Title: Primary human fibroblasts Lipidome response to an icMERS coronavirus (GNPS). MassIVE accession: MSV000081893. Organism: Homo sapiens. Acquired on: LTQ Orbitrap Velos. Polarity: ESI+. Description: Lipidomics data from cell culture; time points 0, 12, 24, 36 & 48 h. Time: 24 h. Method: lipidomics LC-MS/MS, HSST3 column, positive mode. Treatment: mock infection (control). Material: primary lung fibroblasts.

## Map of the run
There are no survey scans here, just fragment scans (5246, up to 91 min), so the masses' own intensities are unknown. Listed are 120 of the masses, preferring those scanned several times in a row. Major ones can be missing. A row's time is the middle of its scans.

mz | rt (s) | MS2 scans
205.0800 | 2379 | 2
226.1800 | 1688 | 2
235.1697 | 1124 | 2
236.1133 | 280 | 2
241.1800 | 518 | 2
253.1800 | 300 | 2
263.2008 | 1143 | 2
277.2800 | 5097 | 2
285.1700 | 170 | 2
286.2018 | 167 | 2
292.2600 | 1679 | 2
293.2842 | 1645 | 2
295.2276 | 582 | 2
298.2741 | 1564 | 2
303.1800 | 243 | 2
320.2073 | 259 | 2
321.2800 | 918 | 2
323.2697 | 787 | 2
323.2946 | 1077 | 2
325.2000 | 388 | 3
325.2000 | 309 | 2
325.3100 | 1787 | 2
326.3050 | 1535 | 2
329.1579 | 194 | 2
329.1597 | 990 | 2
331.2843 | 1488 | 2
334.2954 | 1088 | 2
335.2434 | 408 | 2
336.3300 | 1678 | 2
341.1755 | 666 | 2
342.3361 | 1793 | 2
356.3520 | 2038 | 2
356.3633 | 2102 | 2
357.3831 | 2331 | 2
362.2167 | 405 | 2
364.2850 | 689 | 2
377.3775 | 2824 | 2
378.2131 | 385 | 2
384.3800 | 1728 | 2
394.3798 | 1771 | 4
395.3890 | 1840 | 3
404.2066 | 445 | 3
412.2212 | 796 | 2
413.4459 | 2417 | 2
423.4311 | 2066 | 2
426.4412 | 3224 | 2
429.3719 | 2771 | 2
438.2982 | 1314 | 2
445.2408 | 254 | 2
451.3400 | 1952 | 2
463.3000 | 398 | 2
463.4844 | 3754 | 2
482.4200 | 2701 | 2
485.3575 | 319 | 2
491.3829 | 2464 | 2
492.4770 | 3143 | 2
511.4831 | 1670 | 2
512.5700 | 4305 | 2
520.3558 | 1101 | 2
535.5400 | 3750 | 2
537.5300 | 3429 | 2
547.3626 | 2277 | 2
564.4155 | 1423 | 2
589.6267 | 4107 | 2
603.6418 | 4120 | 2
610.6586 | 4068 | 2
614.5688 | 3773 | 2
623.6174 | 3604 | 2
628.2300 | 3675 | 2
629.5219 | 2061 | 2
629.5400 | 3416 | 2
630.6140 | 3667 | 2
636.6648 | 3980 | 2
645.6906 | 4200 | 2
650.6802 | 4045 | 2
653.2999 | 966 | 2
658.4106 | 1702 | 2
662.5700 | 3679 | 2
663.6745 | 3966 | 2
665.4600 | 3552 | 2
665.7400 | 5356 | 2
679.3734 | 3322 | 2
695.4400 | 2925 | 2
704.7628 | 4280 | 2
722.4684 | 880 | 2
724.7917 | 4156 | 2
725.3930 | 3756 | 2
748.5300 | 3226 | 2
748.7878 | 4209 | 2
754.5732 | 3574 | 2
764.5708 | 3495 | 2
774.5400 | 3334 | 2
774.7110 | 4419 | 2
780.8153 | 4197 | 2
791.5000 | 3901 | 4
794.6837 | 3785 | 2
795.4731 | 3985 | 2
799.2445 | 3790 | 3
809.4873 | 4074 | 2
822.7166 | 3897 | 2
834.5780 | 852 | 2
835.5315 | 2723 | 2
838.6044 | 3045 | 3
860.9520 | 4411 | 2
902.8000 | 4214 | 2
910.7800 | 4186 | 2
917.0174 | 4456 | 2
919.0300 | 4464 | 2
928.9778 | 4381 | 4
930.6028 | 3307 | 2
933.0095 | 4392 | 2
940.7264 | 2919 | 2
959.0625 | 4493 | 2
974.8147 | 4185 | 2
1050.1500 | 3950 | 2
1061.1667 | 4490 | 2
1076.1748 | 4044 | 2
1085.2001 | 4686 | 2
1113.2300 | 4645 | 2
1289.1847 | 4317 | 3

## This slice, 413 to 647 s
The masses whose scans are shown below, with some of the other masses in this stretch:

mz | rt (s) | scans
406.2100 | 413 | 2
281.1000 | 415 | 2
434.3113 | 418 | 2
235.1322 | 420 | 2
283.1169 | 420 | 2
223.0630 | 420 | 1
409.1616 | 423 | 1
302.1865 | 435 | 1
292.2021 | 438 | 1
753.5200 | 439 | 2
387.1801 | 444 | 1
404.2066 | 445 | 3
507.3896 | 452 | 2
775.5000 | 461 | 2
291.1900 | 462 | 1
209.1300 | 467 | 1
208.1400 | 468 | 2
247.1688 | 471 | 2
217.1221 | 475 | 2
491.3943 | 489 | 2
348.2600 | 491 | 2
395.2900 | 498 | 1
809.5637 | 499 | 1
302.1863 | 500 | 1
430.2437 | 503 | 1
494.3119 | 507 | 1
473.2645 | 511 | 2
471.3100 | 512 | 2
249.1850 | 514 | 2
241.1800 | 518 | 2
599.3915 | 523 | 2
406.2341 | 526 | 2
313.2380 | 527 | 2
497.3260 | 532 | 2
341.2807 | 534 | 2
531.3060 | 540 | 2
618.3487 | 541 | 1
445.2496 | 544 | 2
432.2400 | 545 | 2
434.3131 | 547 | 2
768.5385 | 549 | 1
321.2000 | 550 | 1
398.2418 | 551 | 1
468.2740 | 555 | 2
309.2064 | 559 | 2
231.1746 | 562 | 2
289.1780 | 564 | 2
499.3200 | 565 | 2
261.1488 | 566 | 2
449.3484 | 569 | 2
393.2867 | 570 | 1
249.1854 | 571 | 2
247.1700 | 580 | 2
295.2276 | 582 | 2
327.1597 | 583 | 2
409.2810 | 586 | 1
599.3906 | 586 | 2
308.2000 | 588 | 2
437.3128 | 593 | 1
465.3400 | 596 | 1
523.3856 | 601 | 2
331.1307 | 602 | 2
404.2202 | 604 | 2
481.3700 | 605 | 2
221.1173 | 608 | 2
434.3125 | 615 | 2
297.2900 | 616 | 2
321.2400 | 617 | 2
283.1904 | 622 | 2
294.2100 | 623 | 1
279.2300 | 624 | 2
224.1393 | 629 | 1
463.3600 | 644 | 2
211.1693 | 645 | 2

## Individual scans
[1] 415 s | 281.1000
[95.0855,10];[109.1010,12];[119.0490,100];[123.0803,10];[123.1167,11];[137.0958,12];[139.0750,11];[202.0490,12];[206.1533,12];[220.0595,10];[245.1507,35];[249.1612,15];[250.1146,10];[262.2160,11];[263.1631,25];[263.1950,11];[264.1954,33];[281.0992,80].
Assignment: Neutral losses: C6H10O5 to 119.0490. The ion is C14H17O6+. A better scan would help confirm this.

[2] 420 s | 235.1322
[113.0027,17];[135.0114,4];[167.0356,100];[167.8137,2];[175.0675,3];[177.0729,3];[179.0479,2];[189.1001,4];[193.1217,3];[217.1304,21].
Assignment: The ion is C14H19O3+. A better scan would help confirm this. Some main peaks are unassigned, so the spectrum may be mixed.

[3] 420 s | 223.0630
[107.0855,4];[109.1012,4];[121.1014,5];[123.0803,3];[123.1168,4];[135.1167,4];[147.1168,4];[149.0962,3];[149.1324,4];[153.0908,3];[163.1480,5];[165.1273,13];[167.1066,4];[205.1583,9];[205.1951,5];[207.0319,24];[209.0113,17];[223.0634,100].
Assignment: Fragments with one fitting formula: 107.0855 C8H11+. No confident formula. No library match.

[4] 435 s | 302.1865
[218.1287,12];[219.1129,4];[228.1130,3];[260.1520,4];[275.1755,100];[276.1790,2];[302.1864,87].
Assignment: Likely formula C17H23N3O2 ([M+H]+, ion C17H24N3O2+). Confidence 0.95.

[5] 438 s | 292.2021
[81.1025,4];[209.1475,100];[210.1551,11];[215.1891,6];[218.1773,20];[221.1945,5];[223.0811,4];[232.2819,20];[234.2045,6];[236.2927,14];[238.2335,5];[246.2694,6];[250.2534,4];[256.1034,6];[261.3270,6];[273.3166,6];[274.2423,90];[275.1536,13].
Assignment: The ion is C16H26N3O2+. A better scan would help confirm this.

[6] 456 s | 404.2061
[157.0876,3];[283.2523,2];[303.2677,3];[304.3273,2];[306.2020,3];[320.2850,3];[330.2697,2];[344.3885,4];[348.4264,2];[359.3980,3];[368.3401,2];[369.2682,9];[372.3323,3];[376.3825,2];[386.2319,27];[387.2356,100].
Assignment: The ion is C22H30NO6+. A better scan would help confirm this. Some main peaks are unassigned, so the spectrum may be mixed.

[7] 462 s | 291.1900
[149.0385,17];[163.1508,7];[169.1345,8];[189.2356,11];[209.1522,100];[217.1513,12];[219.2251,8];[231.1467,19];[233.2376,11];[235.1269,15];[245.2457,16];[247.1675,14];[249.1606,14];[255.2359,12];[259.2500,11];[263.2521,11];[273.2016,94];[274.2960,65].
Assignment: Neutral losses: C4H8 to 235.1269. Fragments with one fitting formula: 169.1345 C9H17N2O+. No confident formula. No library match.

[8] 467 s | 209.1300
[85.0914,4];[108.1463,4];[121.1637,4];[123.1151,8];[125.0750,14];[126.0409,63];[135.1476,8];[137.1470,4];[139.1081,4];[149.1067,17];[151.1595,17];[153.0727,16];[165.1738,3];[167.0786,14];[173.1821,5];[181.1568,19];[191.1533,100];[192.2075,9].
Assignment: Tentative composition C11H17N2O2+. A better scan would help confirm this. Some main peaks are unassigned, so the spectrum may be mixed.

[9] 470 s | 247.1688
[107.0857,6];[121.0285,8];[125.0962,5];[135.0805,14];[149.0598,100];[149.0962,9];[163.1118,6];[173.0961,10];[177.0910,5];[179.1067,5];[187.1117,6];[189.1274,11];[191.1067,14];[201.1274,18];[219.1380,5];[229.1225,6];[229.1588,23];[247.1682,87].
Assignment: Fragment formulas: 229.1588 C16H21O+, 201.1274 C14H17O+, 191.1067 C12H15O2+, 189.1274 C13H17O+, 149.0598 C9H9O2+, 135.0805 C9H11O+. The ion is C16H23O2+. Confidence 0.99.

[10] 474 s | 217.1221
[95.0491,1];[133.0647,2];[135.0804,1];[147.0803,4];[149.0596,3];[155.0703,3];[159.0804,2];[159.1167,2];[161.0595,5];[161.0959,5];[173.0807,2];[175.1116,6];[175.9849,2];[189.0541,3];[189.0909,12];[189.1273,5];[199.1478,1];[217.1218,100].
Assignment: Neutral losses: CO to 189.1273, C2H4 to 189.0909, C2H2O to 175.1116, C4H8 to 161.0595. Likely formula C14H16O2 ([M+H]+, ion C14H17O2+). Confidence 0.74.

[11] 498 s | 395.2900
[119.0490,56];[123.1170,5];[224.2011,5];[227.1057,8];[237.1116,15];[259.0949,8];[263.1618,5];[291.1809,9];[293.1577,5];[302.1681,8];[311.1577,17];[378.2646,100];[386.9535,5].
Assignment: Level 4: C22H39N2O4+.

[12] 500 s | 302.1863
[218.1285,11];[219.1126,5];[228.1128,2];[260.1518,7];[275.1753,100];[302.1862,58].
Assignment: Fragment formulas: 275.1753 C16H23N2O2+, 219.1126 C12H15N2O2+, 218.1285 C12H16N3O+. Likely formula C17H23N3O2 ([M+H]+, ion C17H24N3O2+). Confidence 0.95.

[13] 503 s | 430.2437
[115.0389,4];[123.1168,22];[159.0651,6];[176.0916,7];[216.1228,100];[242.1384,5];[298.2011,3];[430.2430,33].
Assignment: [M+H]+ of C21H35NO8, probably COC(=O)CCC(=O)OCCN1C(C)(C)CC(OC(=O)CCC(=O)OC)CC1(C)C. Confidence 0.77.
Possible structures for C21H35NO8 [M+H]+ (probability): COC(=O)CCC(=O)OCCN1C(C)(C)CC(OC(=O)CCC(=O)OC)CC1(C)C 0.77 | not listed 0.23

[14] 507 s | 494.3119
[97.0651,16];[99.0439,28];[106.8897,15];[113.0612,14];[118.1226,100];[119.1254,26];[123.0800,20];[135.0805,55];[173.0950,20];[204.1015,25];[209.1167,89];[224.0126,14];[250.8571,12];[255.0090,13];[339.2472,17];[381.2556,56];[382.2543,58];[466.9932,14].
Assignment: Tentative composition C27H44NO7+. A better scan would help confirm this. Confidence 0.83.

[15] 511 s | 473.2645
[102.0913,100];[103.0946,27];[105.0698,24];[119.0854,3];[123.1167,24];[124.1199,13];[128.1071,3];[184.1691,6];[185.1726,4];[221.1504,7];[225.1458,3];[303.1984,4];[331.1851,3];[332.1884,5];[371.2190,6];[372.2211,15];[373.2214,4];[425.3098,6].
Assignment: Fragments with one fitting formula: 123.1167 C9H15+, 105.0698 C8H9+. No confident formula. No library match.

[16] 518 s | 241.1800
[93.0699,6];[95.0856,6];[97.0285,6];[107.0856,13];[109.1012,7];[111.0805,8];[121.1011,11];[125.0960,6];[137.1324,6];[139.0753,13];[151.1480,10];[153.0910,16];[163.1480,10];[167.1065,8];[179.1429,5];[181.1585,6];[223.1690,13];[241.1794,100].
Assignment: The ion is C14H25O3+. Confidence 1.00.

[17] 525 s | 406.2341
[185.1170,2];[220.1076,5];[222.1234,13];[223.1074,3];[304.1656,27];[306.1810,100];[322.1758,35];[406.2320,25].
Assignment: Likely formula C21H31N3O5 ([M+H]+, ion C21H32N3O5+). Confidence 0.91.

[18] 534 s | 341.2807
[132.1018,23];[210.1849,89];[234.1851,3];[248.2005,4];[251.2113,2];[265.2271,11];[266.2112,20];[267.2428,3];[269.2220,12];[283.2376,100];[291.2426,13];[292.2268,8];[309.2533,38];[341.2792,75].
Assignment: Neutral losses: CH4O to 309.2533. Formula candidates: C19H37N2O3+, score 0.15. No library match.

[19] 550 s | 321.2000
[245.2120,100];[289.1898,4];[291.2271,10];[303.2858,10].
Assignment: Formula candidates: C14H29N2O6+, score 0.18. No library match.

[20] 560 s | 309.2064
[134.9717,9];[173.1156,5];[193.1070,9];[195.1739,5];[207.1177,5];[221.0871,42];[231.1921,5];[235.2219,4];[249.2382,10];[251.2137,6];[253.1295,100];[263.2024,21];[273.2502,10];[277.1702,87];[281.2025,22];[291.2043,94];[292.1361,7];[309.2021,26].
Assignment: Neutral losses: CH2O2 to 263.2024. The ion is C18H29O4+. A better scan would help confirm this. Some main peaks are unassigned, so the spectrum may be mixed.

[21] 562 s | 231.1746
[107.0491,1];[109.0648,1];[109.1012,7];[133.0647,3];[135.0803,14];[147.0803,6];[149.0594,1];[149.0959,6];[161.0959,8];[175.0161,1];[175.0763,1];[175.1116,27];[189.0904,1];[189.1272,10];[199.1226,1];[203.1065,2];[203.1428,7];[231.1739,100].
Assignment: Fragment formulas: 175.1116 C12H15O+, 135.0803 C9H11O+. The ion is C16H23O+. Confidence 0.99.

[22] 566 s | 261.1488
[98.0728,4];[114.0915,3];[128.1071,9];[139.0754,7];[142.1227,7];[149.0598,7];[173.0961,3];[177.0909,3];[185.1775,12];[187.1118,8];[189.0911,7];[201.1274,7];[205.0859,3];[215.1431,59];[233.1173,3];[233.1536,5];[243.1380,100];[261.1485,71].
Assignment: Assigned ions: 243.1380 C16H19O2+, 215.1431 C15H19O+, 201.1274 C14H17O+, 189.0911 C12H13O2+, 187.1118 C13H15O+, 139.0754 C8H11O2+. Likely formula C16H20O3 ([M+H]+, ion C16H21O3+). Confidence 0.85.

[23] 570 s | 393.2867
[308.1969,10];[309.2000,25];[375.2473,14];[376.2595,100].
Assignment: Neutral losses: NH3 to 376.2595. Fragments: 376.2595 C21H34N3O3+, 308.1969 C16H26N3O3+. Tentative composition C21H37N4O3+. Confidence 0.60.
Possible structures for C21H33N3O3 [M+NH4]+ (probability): CC(C)(C)C(=O)Nc1cc(NC(=O)C(C)(C)C)cc(NC(=O)C(C)(C)C)c1 0.25 | N-[3,5-bis(3-methylbutanoylamino)phenyl]-3-methylbutanamide, CC(C)CC(=O)Nc1cc(NC(=O)CC(C)C)cc(NC(=O)CC(C)C)c1 0.18 | not listed 0.57

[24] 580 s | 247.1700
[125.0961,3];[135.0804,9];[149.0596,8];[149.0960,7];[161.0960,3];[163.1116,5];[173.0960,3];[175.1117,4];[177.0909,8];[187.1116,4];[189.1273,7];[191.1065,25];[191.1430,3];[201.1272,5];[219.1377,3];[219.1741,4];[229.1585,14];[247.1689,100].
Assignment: Assigned ions: 229.1585 C16H21O+, 191.1065 C12H15O2+, 149.0596 C9H9O2+, 135.0804 C9H11O+. Likely formula C16H22O2 ([M+H]+, ion C16H23O2+). Confidence 0.75.

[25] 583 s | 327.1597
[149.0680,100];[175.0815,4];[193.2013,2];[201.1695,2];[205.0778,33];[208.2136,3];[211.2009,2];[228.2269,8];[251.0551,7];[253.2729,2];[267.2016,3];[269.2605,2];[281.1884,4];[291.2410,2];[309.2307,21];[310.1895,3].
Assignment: The ion is C20H23O4+. A better scan would help confirm this. Some main peaks are unassigned, so the spectrum may be mixed.

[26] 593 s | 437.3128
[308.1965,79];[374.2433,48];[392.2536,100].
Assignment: Neutral losses: C2H7N to 392.2536. Tentative composition C23H41N4O4+. Confidence 0.54.

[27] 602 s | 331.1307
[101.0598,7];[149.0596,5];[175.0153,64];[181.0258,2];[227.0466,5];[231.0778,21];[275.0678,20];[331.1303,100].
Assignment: Neutral losses: C4H8 to 275.0678. Tentative composition C15H24O6P+. Confidence 0.50.
Possible structures for C15H23O6P [M+H]+ (probability): CCCCOP(=O)(OCC1(CO)COC1)Oc1ccccc1 (in silico) 0.15 | not listed 0.85

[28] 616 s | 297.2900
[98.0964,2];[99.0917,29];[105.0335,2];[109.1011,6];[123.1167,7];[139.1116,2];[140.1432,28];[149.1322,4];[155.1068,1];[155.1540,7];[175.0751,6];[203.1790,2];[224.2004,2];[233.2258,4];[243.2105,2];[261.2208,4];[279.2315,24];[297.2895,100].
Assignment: Likely formula C18H36N2O ([M+H]+, ion C18H37N2O+). Confidence 0.83.
Possible structures for C18H36N2O [M+H]+ (probability): N-(2,2,6,6-tetramethylpiperidin-4-yl)nonanamide, CCCCCCCCC(=O)NC1CC(C)(C)NC(C)(C)C1 0.16 | CC1(C)CC(OC2CC(C)(C)NC(C)(C)C2)CC(C)(C)N1 0.14 | CC1(C)CCCC(C)(C)N1N1C(C)(C)CC(O)CC1(C)C 0.10 | not listed 0.60

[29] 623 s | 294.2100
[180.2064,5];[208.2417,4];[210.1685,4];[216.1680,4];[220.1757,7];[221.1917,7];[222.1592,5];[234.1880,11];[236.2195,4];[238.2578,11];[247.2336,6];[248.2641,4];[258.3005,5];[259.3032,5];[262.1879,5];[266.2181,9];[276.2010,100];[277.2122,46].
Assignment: Neutral losses: H2O to 276.2010, C2H4O2 to 234.1880. No confident formula. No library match.

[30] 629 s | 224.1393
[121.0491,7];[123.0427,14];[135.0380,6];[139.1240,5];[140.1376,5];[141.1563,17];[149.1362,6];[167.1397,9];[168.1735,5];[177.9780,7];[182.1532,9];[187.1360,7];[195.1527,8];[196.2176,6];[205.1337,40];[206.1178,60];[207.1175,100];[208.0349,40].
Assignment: The ion is C11H18N3O2+. A better scan would help confirm this. Some main peaks are unassigned, so the spectrum may be mixed.

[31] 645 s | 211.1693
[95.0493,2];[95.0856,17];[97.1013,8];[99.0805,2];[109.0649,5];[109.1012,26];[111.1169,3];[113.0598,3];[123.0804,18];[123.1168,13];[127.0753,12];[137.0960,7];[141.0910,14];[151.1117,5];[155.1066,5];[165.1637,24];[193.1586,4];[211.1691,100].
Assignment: Assigned ions: 165.1637 C12H21+, 123.0804 C8H11O+, 109.1012 C8H13+, 95.0856 C7H11+. Likely formula C13H22O2 ([M+H]+, ion C13H23O2+). Confidence 0.98.
Possible structures for C13H22O2 [M+H]+ (probability): 2-heptyl-3,4-dimethyl-2H-furan-5-one, CCCCCCCC1OC(=O)C(C)=C1C 0.17 | 5-methyl-3-(5-methylheptyl)furan-2(5H)-one, CCC(C)CCCCC1=CC(C)OC1=O 0.04 | 3-nonylideneoxolan-2-one, CCCCCCCCC=C1CCOC1=O 0.03 | not listed 0.76

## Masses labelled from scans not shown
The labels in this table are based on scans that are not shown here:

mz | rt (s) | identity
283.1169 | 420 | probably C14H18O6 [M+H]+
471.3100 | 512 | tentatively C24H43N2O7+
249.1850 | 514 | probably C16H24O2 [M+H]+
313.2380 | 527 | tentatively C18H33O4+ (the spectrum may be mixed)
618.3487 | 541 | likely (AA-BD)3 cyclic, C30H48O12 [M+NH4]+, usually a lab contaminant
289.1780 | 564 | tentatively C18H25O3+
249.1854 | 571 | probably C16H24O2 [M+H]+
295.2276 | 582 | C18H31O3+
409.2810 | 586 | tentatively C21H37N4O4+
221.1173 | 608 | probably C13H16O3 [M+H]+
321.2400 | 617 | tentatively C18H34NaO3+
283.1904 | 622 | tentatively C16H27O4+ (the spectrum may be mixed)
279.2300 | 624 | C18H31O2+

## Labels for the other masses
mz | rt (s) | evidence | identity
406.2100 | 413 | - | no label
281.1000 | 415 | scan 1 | probably C14H17O6+
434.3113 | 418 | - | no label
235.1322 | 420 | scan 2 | probably C14H19O3+ (the spectrum may be mixed)
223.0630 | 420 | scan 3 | no label
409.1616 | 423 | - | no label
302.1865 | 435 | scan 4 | probably C17H23N3O2 [M+H]+
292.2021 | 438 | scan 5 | probably C16H26N3O2+
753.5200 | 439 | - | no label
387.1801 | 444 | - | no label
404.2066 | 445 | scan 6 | probably C22H30NO6+ (the spectrum may be mixed)
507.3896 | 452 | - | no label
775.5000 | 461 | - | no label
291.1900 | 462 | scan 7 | no label
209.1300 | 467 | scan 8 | tentatively C11H17N2O2+ (the spectrum may be mixed)
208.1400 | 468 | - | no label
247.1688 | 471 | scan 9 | C16H23O2+
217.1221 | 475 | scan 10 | probably C14H16O2 [M+H]+
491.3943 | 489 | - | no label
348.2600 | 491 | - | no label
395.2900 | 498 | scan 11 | C22H39N2O4+
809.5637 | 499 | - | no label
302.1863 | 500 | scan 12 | probably C17H23N3O2 [M+H]+
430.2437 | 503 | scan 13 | likely COC(=O)CCC(=O)OCCN1C(C)(C)CC(OC(=O)CCC(=O)OC)CC1(C)C, C21H35NO8 [M+H]+, usually a lab contaminant
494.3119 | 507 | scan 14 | tentatively C27H44NO7+
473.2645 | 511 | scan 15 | no label
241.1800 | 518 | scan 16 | C14H25O3+
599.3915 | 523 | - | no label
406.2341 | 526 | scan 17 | probably C21H31N3O5 [M+H]+
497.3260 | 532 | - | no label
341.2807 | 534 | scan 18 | no label
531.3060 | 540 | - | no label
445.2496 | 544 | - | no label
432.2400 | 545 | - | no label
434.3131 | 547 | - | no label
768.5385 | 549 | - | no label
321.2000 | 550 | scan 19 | no label
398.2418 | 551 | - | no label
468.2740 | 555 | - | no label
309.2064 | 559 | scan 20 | probably C18H29O4+ (the spectrum may be mixed)
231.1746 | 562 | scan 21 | C16H23O+
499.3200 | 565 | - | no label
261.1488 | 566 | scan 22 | probably C16H20O3 [M+H]+
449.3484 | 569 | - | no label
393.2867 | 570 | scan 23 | tentatively C21H37N4O3+
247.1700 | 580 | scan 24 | probably C16H22O2 [M+H]+
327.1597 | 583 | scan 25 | probably C20H23O4+ (the spectrum may be mixed)
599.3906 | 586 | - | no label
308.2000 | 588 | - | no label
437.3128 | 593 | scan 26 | tentatively C23H41N4O4+
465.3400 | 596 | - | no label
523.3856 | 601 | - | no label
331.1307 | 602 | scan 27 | tentatively C15H24O6P+
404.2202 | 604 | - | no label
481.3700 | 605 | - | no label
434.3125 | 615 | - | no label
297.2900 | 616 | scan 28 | probably C18H36N2O [M+H]+
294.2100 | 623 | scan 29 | no label
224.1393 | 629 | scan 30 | probably C11H18N3O2+ (the spectrum may be mixed)
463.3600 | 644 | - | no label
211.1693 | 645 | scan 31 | probably C13H22O2 [M+H]+